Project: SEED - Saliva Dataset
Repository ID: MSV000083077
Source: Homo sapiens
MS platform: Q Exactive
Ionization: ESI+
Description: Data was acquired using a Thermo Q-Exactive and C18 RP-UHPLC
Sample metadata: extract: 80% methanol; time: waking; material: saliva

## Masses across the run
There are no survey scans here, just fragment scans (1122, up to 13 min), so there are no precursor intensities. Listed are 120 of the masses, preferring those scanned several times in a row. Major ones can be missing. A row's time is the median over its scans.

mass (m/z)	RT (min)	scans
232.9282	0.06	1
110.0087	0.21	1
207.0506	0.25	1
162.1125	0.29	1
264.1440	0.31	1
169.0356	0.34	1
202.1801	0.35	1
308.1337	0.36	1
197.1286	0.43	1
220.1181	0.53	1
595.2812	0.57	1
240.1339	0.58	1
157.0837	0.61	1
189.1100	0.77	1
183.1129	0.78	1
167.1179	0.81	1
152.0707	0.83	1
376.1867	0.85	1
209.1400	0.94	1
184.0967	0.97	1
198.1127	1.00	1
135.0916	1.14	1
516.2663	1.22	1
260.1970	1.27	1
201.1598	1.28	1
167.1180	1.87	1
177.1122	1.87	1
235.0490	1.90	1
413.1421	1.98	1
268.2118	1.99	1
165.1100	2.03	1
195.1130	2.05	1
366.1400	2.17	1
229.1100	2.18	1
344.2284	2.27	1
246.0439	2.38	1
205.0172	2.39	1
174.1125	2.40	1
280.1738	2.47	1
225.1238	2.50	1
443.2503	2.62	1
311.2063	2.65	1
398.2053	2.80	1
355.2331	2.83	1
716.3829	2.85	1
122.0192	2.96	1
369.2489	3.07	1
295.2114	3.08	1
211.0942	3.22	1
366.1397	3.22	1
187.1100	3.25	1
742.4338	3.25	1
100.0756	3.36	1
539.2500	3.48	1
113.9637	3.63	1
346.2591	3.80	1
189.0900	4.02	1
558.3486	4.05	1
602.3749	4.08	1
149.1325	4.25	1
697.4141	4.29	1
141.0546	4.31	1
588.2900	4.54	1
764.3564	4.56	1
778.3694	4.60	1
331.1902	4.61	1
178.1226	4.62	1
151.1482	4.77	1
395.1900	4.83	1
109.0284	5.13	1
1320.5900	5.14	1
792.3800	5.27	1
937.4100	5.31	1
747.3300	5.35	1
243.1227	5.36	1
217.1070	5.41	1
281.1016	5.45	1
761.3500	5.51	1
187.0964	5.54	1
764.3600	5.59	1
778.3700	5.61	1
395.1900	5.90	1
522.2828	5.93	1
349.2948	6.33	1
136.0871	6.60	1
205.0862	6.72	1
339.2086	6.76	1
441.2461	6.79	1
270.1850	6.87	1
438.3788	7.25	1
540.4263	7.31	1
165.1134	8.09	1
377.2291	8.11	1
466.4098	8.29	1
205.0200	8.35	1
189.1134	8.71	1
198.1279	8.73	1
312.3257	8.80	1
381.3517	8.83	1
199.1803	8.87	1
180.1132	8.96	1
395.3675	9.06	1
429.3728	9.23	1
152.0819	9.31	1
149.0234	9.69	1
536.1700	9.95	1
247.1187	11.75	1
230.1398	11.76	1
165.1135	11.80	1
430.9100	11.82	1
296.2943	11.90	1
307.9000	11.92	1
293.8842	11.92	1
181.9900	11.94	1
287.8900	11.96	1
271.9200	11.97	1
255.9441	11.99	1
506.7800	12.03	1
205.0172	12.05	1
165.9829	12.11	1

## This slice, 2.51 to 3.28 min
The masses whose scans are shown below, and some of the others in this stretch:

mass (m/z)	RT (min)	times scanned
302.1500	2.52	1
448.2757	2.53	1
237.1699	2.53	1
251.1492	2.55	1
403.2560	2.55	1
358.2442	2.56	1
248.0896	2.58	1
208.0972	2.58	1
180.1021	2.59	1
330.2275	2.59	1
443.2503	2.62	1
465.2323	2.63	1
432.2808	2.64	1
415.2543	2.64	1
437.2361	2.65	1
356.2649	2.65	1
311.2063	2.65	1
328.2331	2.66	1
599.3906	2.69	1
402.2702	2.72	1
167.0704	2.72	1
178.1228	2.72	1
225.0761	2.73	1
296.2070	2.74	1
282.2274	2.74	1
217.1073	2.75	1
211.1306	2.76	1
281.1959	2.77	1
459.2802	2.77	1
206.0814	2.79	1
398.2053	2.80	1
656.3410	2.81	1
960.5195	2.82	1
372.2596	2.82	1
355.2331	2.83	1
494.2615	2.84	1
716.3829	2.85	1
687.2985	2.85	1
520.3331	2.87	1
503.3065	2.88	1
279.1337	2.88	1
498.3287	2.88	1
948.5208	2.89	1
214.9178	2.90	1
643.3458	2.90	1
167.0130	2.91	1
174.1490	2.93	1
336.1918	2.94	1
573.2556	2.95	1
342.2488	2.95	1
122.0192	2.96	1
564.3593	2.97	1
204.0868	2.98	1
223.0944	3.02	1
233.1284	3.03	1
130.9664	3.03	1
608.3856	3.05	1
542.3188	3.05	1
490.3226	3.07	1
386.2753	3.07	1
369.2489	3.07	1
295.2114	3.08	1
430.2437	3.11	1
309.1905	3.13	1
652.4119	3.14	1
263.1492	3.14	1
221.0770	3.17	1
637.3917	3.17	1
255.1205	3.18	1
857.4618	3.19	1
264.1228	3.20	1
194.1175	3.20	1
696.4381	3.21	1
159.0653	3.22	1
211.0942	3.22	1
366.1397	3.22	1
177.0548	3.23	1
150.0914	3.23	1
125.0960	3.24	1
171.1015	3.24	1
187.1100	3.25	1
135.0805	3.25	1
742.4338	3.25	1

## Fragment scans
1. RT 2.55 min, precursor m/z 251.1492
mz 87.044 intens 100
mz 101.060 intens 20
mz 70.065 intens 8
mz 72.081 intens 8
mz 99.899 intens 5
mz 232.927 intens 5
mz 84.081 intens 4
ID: Likely formula C11H22O6 ([M+H]+, ion C11H23O6+).
Assigned peaks: 87.044 = C4H7O2+ | 101.060 = C5H9O2+

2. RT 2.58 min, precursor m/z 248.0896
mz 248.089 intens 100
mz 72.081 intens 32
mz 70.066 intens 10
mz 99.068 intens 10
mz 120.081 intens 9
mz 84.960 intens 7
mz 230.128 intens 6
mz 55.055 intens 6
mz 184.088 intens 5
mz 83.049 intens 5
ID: The ion is C11H15NNaO4+. Another ion of the same compound would help confirm this.
Assigned peaks: 55.055 = C4H7+ | 70.066 = C4H8N+ | 72.081 = C4H10N+ | 83.049 = C5H7O+ | 120.081 = C8H10N+ | 248.089 = C11H15NNaO4+ (precursor)

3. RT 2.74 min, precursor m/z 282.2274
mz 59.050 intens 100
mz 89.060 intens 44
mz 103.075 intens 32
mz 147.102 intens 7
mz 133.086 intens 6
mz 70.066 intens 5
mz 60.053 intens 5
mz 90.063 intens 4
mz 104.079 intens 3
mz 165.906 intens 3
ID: Likely formula C13H28O5 ([M+NH4]+, ion C13H32NO5+). Likely class: Organooxygen compounds.
Assigned peaks: 59.050 = C3H7O+ | 89.060 = C4H9O2+ | 103.075 = C5H11O2+ | 133.086 = C6H13O3+ | 147.102 = C7H15O3+

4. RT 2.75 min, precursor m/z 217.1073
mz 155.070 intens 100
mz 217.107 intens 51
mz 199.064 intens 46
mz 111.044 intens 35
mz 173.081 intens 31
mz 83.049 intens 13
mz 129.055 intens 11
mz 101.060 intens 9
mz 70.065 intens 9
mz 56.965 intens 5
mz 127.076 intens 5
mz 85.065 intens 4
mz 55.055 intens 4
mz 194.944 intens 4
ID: [M+H]+ of C10H16O5; best candidate, uncertain: Lactone G (AA-DEG), O=C1CCCCC(=O)OCCOCCO1.
Ranked candidates for C10H16O5 [M+H]+: Lactone G (AA-DEG), O=C1CCCCC(=O)OCCOCCO1: 60% | none of these: 40%
Assigned peaks: 55.055 = C4H7+ | 83.049 = C5H7O+ | 85.065 = C5H9O+ | 101.060 = C5H9O2+ | 111.044 = C6H7O2+ | 127.076 = C7H11O2+ (C3H6O3 lost) | 129.055 = C6H9O3+ (C4H8O2 lost) | 155.070 = C8H11O3+ (C2H6O2 lost) | 173.081 = C8H13O4+ (C2H4O lost) | 217.107 = C10H17O5+ (precursor)

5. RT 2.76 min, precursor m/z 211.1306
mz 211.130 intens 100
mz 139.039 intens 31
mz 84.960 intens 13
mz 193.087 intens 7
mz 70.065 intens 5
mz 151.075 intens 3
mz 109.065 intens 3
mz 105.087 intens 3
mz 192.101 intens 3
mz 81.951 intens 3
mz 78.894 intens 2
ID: No formula scored well. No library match.

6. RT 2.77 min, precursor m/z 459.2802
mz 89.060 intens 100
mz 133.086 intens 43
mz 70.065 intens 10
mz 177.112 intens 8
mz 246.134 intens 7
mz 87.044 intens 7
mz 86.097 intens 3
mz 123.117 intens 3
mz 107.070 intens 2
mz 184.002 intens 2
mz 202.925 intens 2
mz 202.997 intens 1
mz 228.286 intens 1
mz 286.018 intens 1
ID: Fragments with one fitting formula: 133.086 C6H13O3+, 89.060 C4H9O2+, 87.044 C4H7O2+, 70.065 C4H8N+. No formula scored well. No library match.

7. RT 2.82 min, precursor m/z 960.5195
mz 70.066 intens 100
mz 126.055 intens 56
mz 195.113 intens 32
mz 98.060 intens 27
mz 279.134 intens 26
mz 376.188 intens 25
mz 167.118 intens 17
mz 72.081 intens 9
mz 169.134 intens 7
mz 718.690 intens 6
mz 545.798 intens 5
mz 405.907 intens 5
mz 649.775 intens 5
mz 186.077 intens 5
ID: Tentative composition C49H70N9O11+.
Assigned peaks: 70.066 = C4H8N+ | 72.081 = C4H10N+ | 98.060 = C5H8NO+ | 126.055 = C6H8NO2+ | 167.118 = C9H15N2O+ | 169.134 = C9H17N2O+ | 195.113 = C10H15N2O2+ | 279.134 = C14H19N2O4+

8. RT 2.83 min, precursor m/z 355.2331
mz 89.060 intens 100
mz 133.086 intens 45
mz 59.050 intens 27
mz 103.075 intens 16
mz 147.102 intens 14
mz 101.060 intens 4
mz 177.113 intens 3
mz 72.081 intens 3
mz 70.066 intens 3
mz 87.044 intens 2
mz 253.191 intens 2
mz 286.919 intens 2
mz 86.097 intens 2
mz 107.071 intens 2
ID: Likely formula C16H34O8 ([M+H]+, ion C16H35O8+). Likely class: Organooxygen compounds.
Ranked candidates for C16H34O8 [M+H]+: COCCOCCOCCOCCOCCOCCOCCOC: 23% | COCCOCCOCCOCCOCCOCCOCCCO: 5% | none of these: 72%
Assigned peaks: 59.050 = C3H7O+ | 89.060 = C4H9O2+ | 103.075 = C5H11O2+ | 133.086 = C6H13O3+ | 147.102 = C7H15O3+

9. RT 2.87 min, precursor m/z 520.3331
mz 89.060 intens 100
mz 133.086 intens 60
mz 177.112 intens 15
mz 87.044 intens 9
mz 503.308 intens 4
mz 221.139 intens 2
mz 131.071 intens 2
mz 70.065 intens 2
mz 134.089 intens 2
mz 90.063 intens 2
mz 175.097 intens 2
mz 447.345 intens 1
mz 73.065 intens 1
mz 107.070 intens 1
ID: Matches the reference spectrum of undecaethylene glycol. Formula C22H46O12, ion [M+NH4]+, structure OCCOCCOCCOCCOCCOCCOCCOCCOCCOCCOCCO.
Assigned peaks: 73.065 = C4H9O+ | 87.044 = C4H7O2+ | 89.060 = C4H9O2+ from *CCOCCO | 131.071 = C6H11O3+ | 133.086 = C6H13O3+ from *CCOCCOCCO | 175.097 = C8H15O4+ | 177.112 = C8H17O4+ from *CCOCCOCCOCCO | 221.139 = C10H21O5+ from *CCOCCOCCOCCOCCO | 503.308 = C22H47O12+ (NH3 lost)

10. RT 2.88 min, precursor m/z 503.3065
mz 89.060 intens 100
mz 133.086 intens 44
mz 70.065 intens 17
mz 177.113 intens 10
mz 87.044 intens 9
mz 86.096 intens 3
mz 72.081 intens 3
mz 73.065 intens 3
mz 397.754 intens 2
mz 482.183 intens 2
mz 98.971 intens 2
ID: Appears at about the same time as scan 9, and the two masses fit one molecule, C22H46O12, as [M+NH4]+ there and [M+H]+ here. Without that clue: Fragments with one fitting formula: 133.086 C6H13O3+, 89.060 C4H9O2+, 87.044 C4H7O2+, 70.065 C4H8N+. No formula scored well. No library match.

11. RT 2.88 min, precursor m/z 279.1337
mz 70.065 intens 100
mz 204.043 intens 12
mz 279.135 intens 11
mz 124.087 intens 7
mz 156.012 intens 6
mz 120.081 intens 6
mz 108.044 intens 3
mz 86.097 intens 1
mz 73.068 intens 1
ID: Likely prolyltyrosine, O=C(O)C(Cc1ccc(O)cc1)NC(=O)C1CCCN1 or a close isomer (C14H18N2O4, [M+H]+). Likely class: Carboxylic acids and derivatives.
Assigned peaks: 70.065 = C4H8N+ | 120.081 = C8H10N+ | 279.135 = C14H19N2O4+ (precursor)

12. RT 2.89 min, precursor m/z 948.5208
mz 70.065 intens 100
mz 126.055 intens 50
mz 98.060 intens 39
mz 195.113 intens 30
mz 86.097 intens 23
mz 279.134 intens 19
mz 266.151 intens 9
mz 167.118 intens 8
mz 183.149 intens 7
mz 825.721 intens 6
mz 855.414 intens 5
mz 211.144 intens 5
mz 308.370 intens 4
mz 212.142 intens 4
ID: Fragments with one fitting formula: 167.118 C9H15N2O+, 126.055 C6H8NO2+, 98.060 C5H8NO+, 86.097 C5H12N+, 70.065 C4H8N+. No formula scored well. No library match.

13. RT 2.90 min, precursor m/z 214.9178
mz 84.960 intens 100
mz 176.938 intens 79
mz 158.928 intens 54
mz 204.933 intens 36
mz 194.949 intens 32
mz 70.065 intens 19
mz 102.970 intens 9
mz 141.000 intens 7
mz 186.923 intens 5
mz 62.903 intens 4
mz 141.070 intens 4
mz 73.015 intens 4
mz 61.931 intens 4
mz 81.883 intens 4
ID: Reads as inorganic or metal-containing ion.

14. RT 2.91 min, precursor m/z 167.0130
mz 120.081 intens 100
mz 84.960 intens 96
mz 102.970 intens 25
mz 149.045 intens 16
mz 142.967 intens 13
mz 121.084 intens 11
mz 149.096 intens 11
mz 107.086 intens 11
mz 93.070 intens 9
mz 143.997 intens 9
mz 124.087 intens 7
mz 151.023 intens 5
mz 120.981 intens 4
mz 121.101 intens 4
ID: Likely calcium adduct ion: CaC5H7N2O2+. This scan alone may not settle the call.

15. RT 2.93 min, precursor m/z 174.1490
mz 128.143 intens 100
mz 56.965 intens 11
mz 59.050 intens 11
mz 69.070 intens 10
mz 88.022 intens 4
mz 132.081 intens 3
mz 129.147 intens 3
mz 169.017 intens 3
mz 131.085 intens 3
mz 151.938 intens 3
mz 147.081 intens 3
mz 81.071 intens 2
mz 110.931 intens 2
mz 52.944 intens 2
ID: Likely formula C9H19NO2 ([M+H]+, ion C9H20NO2+). Likely class: Carboxylic acids and derivatives. This scan alone may not settle the call.
Assigned peaks: 59.050 = C3H7O+ | 69.070 = C5H9+ | 128.143 = C8H18N+ (CH2O2 lost)

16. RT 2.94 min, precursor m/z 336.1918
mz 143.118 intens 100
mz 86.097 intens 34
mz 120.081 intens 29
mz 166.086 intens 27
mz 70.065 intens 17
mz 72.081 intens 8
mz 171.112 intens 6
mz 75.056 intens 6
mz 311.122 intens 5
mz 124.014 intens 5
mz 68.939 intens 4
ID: Likely formula C17H25N3O4 ([M+H]+, ion C17H26N3O4+).
Ranked candidates for C17H25N3O4 [M+H]+: Gly-Ile-Phe, CCC(C)C(NC(=O)CN)C(=O)NC(Cc1ccccc1)C(=O)O: 22% | Gly-Leu-Phe, CC(C)CC(NC(=O)CN)C(=O)NC(Cc1ccccc1)C(=O)O: 19% | none of these: 59%
Assigned peaks: 70.065 = C4H8N+ | 72.081 = C4H10N+ | 75.056 = C2H7N2O+ | 86.097 = C5H12N+ | 120.081 = C8H10N+ | 124.014 = C4H2N3O2+ | 143.118 = C7H15N2O+ | 166.086 = C9H12NO2+ | 171.112 = C8H15N2O2+

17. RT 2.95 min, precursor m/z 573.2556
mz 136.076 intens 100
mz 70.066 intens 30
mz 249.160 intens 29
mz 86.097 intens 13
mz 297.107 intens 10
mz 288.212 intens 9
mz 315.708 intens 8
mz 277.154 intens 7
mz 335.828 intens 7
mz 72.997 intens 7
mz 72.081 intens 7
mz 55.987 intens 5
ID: Likely formula C28H36N4O9 ([M+H]+, ion C28H37N4O9+). Likely class: Polypeptides.
Assigned peaks: 70.066 = C4H8N+ | 72.081 = C4H10N+ | 86.097 = C5H12N+ | 136.076 = C8H10NO+ | 249.160 = C14H21N2O2+ | 277.154 = C15H21N2O3+

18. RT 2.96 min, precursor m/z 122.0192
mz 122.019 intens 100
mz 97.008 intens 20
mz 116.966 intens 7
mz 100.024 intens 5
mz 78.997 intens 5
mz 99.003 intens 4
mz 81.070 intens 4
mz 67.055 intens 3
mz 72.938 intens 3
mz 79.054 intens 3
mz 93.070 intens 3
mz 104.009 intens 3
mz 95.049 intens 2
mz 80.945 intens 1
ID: Mass differences fit H2O to 104.009. No formula scored well. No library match.

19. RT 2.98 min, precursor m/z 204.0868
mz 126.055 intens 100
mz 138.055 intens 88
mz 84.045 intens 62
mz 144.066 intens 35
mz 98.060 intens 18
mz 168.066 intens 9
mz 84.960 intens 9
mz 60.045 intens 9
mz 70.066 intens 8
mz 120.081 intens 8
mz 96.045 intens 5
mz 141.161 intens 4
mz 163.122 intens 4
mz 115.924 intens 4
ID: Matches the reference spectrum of N-acetylglucosamine. Formula C8H15NO6, ion [M+H-H2O]+, structure O=C(C)NC1C(O)OC(CO)C(O)C1O. Could also be N-Acetyl-D-Mannosamine (CC(=O)NC(C=O)C(O)C(O)C(O)CO).
Assigned peaks: 60.045 = C2H6NO+ | 84.045 = C4H6NO+ | 96.045 = C5H6NO+ | 98.060 = C5H8NO+ | 126.055 = C6H8NO2+ (C2H6O3 lost) | 138.055 = C7H8NO2+ | 144.066 = C6H10NO3+ (C2H4O2 lost) | 168.066 = C8H10NO3+ (2 H2O lost)

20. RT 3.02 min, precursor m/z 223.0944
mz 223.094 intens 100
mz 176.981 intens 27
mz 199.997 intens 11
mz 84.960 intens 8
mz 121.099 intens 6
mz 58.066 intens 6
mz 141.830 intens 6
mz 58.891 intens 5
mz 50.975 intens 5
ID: Tentative composition C10H16NaO4+.

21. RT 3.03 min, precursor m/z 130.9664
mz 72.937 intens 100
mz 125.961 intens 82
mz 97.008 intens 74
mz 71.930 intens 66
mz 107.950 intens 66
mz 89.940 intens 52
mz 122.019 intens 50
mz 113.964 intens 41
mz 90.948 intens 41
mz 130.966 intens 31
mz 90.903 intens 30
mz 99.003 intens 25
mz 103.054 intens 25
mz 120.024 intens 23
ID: Likely iron adduct ion: FeC2H5NO2+.

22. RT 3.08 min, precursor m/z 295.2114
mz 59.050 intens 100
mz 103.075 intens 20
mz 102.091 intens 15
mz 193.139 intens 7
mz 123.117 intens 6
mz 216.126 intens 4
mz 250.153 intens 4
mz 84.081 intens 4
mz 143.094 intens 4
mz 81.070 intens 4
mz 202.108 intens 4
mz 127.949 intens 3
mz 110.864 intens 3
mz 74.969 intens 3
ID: Tentative composition C14H31O6+. This scan alone may not settle the call.
Assigned peaks: 59.050 = C3H7O+ | 103.075 = C5H11O2+ | 123.117 = C9H15+

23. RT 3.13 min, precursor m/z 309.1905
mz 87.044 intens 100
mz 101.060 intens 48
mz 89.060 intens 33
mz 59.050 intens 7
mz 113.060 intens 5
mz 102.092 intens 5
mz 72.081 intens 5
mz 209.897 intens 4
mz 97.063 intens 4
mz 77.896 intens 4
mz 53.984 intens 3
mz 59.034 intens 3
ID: Tentative composition C14H29O7+. Another ion of the same compound would help confirm this.
Assigned peaks: 59.050 = C3H7O+ | 87.044 = C4H7O2+ | 89.060 = C4H9O2+ | 101.060 = C5H9O2+ | 113.060 = C6H9O2+

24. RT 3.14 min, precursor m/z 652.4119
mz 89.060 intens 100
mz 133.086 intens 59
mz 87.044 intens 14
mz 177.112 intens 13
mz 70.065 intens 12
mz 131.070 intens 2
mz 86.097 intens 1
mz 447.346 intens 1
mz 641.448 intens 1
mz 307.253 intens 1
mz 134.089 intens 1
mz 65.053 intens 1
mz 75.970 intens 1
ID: Tentative composition C28H62NO15+. Likely class: Organooxygen compounds.
Assigned peaks: 87.044 = C4H7O2+ | 89.060 = C4H9O2+ | 133.086 = C6H13O3+ | 177.112 = C8H17O4+

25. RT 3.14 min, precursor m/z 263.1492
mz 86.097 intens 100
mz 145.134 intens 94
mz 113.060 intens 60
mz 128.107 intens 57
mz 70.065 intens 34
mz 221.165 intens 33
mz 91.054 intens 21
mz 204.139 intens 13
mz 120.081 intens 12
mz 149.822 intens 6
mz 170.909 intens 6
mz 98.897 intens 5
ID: Fragments with one fitting formula: 145.134 C7H17N2O+, 128.107 C7H14NO+, 120.081 C8H10N+, 113.060 C6H9O2+, 86.097 C5H12N+, 70.065 C4H8N+. No formula scored well. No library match.

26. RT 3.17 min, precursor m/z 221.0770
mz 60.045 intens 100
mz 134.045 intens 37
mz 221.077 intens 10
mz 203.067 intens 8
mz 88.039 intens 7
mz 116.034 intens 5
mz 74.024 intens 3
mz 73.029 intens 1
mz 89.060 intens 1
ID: Likely formula C7H12N2O6 ([M+H]+, ion C7H13N2O6+). Likely class: Carboxylic acids and derivatives.
Ranked candidates for C7H12N2O6 [M+H]+: H-ser-asp-oh, NC(CO)C(=O)NC(CC(=O)O)C(=O)O: 48% | none of these: 52%
Assigned peaks: 60.045 = C2H6NO+ | 88.039 = C3H6NO2+ | 116.034 = C4H6NO3+ | 134.045 = C4H8NO4+ (C3H5NO2 lost) | 203.067 = C7H11N2O5+ (H2O lost) | 221.077 = C7H13N2O6+ (precursor)

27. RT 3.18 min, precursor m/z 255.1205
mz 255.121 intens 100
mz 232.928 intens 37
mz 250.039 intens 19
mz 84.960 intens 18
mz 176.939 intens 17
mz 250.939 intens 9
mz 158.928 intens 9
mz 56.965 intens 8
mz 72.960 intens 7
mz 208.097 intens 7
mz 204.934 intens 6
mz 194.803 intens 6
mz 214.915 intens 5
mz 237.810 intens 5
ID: Reads as inorganic or metal-containing ion. This scan alone may not settle the call.

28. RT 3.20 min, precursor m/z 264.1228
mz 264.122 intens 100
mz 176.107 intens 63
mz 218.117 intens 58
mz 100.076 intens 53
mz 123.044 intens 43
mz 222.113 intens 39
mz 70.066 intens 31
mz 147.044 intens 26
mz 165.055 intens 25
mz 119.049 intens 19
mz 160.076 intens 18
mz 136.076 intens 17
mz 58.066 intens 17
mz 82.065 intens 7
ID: Likely formula C14H17NO4 ([M+H]+, ion C14H18NO4+). Likely class: Carboxylic acids and derivatives.
Ranked candidates for C14H17NO4 [M+H]+: CC(=O)C=C(C)NC(Cc1ccc(O)cc1)C(=O)O (in silico): 11% | none of these: 89%
Assigned peaks: 58.066 = C3H8N+ | 70.066 = C4H8N+ | 82.065 = C5H8N+ | 100.076 = C5H10NO+ | 119.049 = C8H7O+ | 123.044 = C7H7O2+ | 136.076 = C8H10NO+ | 147.044 = C9H7O2+ | 160.076 = C10H10NO+ | 165.055 = C9H9O3+ (C5H9NO lost) | 176.107 = C11H14NO+ (C3H4O3 lost) | 218.117 = C13H16NO2+ (CH2O2 lost) | 222.113 = C12H16NO3+ (C2H2O lost) | 264.122 = C14H18NO4+ (precursor)

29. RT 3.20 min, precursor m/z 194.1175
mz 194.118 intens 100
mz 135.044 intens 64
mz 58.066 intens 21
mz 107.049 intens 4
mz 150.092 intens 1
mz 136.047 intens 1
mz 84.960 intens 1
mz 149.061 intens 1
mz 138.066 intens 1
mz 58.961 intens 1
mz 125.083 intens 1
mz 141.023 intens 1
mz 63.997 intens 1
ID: [M]+ of C11H16NO2; best candidate, uncertain: (4-carboxyphenyl)methyl-trimethylazanium, C[N+](C)(C)Cc1ccc(C(=O)O)cc1.
Ranked candidates for C11H16NO2 [M]+: (4-carboxyphenyl)methyl-trimethylazanium, C[N+](C)(C)Cc1ccc(C(=O)O)cc1: 58% | (3-carboxyphenyl)methyl-trimethylazanium, C[N+](C)(C)Cc1cccc(C(=O)O)c1: 6% | none of these: 36%
Assigned peaks: 58.066 = C3H8N+ | 107.049 = C7H7O+ (C4H9NO lost) | 135.044 = C8H7O2+ (C3H9N lost) | 194.118 = C11H16NO2+ (precursor)

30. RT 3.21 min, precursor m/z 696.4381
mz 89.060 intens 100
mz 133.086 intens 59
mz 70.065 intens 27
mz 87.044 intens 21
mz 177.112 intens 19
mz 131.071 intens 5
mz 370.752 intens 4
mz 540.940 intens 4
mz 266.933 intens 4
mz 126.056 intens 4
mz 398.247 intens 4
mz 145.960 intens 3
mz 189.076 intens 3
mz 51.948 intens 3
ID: The ion is C30H66NO16+. Likely class: Organooxygen compounds.
Assigned peaks: 87.044 = C4H7O2+ | 89.060 = C4H9O2+ | 131.071 = C6H11O3+ | 133.086 = C6H13O3+ | 177.112 = C8H17O4+

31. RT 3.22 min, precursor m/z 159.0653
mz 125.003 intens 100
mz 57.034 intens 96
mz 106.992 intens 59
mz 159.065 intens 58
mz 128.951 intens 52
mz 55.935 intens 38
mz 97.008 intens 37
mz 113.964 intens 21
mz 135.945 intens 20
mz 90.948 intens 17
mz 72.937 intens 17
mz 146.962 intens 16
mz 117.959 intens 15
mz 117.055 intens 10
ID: Tentative composition C7H11O4+. This scan alone may not settle the call. Much of the strong signal is not assigned to this ion.

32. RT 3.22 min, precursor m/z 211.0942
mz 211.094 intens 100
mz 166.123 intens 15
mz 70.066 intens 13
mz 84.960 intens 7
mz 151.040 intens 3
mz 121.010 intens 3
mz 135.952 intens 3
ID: Fragments with one fitting formula: 70.066 C4H8N+. No formula scored well. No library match.

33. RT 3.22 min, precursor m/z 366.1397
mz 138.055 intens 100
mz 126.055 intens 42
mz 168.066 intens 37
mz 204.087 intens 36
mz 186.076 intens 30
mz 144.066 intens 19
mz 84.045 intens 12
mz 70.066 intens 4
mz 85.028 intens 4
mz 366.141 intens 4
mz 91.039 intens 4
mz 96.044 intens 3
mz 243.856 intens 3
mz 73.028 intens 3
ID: Tentatively Gal.beta.1-4GlcNAc, CC(=O)NC1C(O)OC(CO)C(OC2OC(CO)C(O)C(O)C2O)C1O or a related isomer (C14H25NO11, [M+H-H2O]+). Likely class: Organooxygen compounds.
Assigned peaks: 70.066 = C4H8N+ | 84.045 = C4H6NO+ | 85.028 = C4H5O2+ | 126.055 = C6H8NO2+ | 138.055 = C7H8NO2+ | 144.066 = C6H10NO3+ | 168.066 = C8H10NO3+ | 186.076 = C8H12NO4+ | 204.087 = C8H14NO5+ | 366.141 = C14H24NO10+ (precursor)

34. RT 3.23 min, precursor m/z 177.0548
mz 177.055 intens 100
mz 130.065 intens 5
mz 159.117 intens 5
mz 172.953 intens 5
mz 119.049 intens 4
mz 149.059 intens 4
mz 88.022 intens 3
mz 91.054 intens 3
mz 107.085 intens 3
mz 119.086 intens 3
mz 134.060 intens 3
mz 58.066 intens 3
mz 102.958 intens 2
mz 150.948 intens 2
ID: Tentative composition C10H9O3+.

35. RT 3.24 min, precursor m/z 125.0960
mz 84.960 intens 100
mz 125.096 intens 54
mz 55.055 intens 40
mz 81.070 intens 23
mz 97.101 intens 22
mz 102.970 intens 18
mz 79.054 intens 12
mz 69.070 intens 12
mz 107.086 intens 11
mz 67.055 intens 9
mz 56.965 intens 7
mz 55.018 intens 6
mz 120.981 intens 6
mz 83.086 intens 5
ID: Likely formula C8H12O ([M+H]+, ion C8H13O+).
Ranked candidates for C8H12O [M+H]+: 3,5-Dimethyl-2-cyclohexen-1-one, CC1=CC(=O)CC(C)C1: 6% | 3,4-dimethylcyclohex-2-en-1-one, CC1=CC(=O)CCC1C: 6% | 2,5-dimethylcyclohex-2-en-1-one, CC1=CCC(C)CC1=O: 5% | none of these: 83%
Assigned peaks: 55.018 = C3H3O+ (C5H10 lost) | 55.055 = C4H7+ (C4H6O lost) | 67.055 = C5H7+ (C3H6O lost) | 69.070 = C5H9+ (C3H4O lost) | 79.054 = C6H7+ (C2H6O lost) | 81.070 = C6H9+ (C2H4O lost) | 83.086 = C6H11+ (C2H2O lost) | 97.101 = C7H13+ (CO lost) | 107.086 = C8H11+ (H2O lost) | 125.096 = C8H13O+ (precursor)

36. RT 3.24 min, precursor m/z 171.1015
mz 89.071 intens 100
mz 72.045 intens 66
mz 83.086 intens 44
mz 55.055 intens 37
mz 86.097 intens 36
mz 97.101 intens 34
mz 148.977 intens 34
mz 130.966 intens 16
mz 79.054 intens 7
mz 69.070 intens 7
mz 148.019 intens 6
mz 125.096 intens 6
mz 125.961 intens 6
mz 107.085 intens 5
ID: Mass differences fit C2H2O3 to 97.101. Fragments with one fitting formula: 125.096 C8H13O+, 107.085 C8H11+, 97.101 C7H13+, 83.086 C6H11+, 79.054 C6H7+, 69.070 C5H9+, 55.055 C4H7+. No formula scored well. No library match.

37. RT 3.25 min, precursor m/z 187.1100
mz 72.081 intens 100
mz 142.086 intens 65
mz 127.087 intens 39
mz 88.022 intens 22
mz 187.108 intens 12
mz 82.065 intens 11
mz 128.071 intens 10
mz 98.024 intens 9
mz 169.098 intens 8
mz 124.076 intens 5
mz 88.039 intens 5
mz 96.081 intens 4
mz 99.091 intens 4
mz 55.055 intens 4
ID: Likely formula C8H14N2O3 ([M+H]+, ion C8H15N2O3+). Likely class: Carboxylic acids and derivatives.
Assigned peaks: 72.081 = C4H10N+ | 82.065 = C5H8N+ | 88.039 = C3H6NO2+ (C5H9NO lost) | 96.081 = C6H10N+ (C2H5NO3 lost) | 98.024 = C4H4NO2+ (C4H11NO lost) | 124.076 = C7H10NO+ (CH5NO2 lost) | 127.087 = C6H11N2O+ (C2H4O2 lost) | 128.071 = C6H10NO2+ (C2H5NO lost) | 142.086 = C7H12NO2+ (CH3NO lost) | 169.098 = C8H13N2O2+ (H2O lost) | 187.108 = C8H15N2O3+ (precursor)

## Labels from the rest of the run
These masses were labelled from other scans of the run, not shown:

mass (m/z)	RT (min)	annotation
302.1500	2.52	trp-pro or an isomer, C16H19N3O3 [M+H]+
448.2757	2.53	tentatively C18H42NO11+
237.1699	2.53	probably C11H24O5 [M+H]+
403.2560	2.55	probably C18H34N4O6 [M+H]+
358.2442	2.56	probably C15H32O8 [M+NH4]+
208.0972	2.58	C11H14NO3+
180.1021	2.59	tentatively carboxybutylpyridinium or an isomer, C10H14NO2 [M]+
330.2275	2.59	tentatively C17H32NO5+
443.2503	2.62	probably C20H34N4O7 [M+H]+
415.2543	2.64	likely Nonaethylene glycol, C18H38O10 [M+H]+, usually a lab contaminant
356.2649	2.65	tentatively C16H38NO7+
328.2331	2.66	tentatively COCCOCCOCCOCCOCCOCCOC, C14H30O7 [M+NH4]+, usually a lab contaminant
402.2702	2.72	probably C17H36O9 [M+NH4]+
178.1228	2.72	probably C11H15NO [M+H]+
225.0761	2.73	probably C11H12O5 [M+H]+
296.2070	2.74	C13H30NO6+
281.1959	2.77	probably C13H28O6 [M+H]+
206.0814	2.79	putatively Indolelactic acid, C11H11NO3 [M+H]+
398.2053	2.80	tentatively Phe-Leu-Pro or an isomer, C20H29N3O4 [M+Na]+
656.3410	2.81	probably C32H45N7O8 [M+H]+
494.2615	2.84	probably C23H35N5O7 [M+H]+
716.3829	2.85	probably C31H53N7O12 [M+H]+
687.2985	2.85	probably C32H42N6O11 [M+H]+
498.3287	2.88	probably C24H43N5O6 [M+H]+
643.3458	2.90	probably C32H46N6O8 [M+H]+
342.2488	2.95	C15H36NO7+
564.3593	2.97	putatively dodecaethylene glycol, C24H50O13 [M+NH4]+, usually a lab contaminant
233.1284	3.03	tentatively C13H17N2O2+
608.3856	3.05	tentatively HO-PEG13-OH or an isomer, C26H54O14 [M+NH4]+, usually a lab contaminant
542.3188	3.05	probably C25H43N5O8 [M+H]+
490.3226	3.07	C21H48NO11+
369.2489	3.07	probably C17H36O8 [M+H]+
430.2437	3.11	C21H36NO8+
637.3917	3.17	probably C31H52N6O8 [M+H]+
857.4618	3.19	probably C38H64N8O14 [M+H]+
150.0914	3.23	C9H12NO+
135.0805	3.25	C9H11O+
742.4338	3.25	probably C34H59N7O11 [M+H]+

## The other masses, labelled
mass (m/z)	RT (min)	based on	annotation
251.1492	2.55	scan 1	probably C11H22O6 [M+H]+
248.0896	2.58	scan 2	probably C11H15NNaO4+
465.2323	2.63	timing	probably [M+Na]+ of the molecule that gives 443.2503 (C20H34N4O7)
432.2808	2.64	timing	probably [M+NH4]+ of the molecule that gives 415.2543 (likely Nonaethylene glycol), usually a lab contaminant
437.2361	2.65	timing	probably [M+Na]+ of the molecule that gives 415.2543 (likely Nonaethylene glycol), usually a lab contaminant
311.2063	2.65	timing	probably [M+H]+ of the molecule that gives 328.2331 (tentatively COCCOCCOCCOCCOCCOCCOC), usually a lab contaminant
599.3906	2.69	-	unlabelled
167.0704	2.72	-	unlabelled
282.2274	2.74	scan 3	probably C13H28O5 [M+NH4]+
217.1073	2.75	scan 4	tentatively Lactone G (AA-DEG), C10H16O5 [M+H]+, usually a lab contaminant
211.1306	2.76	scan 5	unlabelled
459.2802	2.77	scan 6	unlabelled
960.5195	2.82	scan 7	tentatively C49H70N9O11+
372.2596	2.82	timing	probably [M+NH4]+ of the molecule that gives 355.2331 (C16H34O8)
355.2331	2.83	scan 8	probably C16H34O8 [M+H]+
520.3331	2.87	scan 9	putatively undecaethylene glycol, C22H46O12 [M+NH4]+, usually a lab contaminant
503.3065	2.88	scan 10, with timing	probably [M+H]+ of the molecule that gives 520.3331 (putatively undecaethylene glycol), usually a lab contaminant
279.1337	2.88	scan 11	likely prolyltyrosine or an isomer, C14H18N2O4 [M+H]+
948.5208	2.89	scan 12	unlabelled
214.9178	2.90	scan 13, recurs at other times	probably an inorganic or metal-containing ion (perhaps background, or a peak's tail)
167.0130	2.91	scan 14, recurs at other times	probably a calcium adduct ion (perhaps background, or a peak's tail)
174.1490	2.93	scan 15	probably C9H19NO2 [M+H]+
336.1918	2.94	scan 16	probably C17H25N3O4 [M+H]+
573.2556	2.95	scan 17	probably C28H36N4O9 [M+H]+
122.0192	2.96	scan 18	unlabelled
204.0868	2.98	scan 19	putatively N-acetylglucosamine or an isomer, C8H15NO6 [M+H-H2O]+
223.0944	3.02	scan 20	tentatively C10H16NaO4+
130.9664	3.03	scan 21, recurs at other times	probably an iron adduct ion (perhaps background, or a peak's tail)
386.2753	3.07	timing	probably [M+NH4]+ of the molecule that gives 369.2489 (C17H36O8)
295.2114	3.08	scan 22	tentatively C14H31O6+
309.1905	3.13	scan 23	tentatively C14H29O7+
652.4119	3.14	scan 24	tentatively C28H62NO15+, in a PEG-type series, so probably a contaminant
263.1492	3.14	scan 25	unlabelled
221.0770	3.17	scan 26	probably C7H12N2O6 [M+H]+
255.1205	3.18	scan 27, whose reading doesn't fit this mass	unlabelled
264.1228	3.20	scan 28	probably C14H17NO4 [M+H]+
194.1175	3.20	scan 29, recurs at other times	tentatively (4-carboxyphenyl)methyl-trimethylazanium, C11H16NO2 [M]+, usually a lab contaminant (perhaps background, or a peak's tail)
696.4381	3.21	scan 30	C30H66NO16+, in a PEG-type series, so probably a contaminant
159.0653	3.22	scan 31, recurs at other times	tentatively C7H11O4+ (the spectrum may be mixed) (perhaps background, or a peak's tail)
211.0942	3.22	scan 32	unlabelled
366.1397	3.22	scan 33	tentatively Gal.beta.1-4GlcNAc or an isomer, C14H25NO11 [M+H-H2O]+
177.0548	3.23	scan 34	tentatively C10H9O3+
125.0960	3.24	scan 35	probably C8H12O [M+H]+
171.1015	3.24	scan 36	unlabelled
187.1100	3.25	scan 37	probably C8H14N2O3 [M+H]+

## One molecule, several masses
- At 2.62 min, 2 masses probably come from one molecule, C20H34N4O7: 443.2503 [M+H]+ and 465.2323 [M+Na]+.
- At 2.64 min, 3 masses probably come from one molecule, likely Nonaethylene glycol (C18H38O10), usually a lab contaminant: 415.2543 [M+H]+, 437.2361 [M+Na]+ and 432.2808 [M+NH4]+.
- At 2.66 min, 2 masses probably come from one molecule, tentatively COCCOCCOCCOCCOCCOCCOC (C14H30O7), usually a lab contaminant: 328.2331 [M+NH4]+ and 311.2063 [M+H]+.
- At 2.83 min, 2 masses probably come from one molecule, C16H34O8: 355.2331 [M+H]+ and 372.2596 [M+NH4]+.
- At 2.87 min, 2 masses probably come from one molecule, putatively undecaethylene glycol (C22H46O12), usually a lab contaminant: 520.3331 [M+NH4]+ and 503.3065 [M+H]+.
- At 3.07 min, 2 masses probably come from one molecule, C17H36O8: 369.2489 [M+H]+ and 386.2753 [M+NH4]+.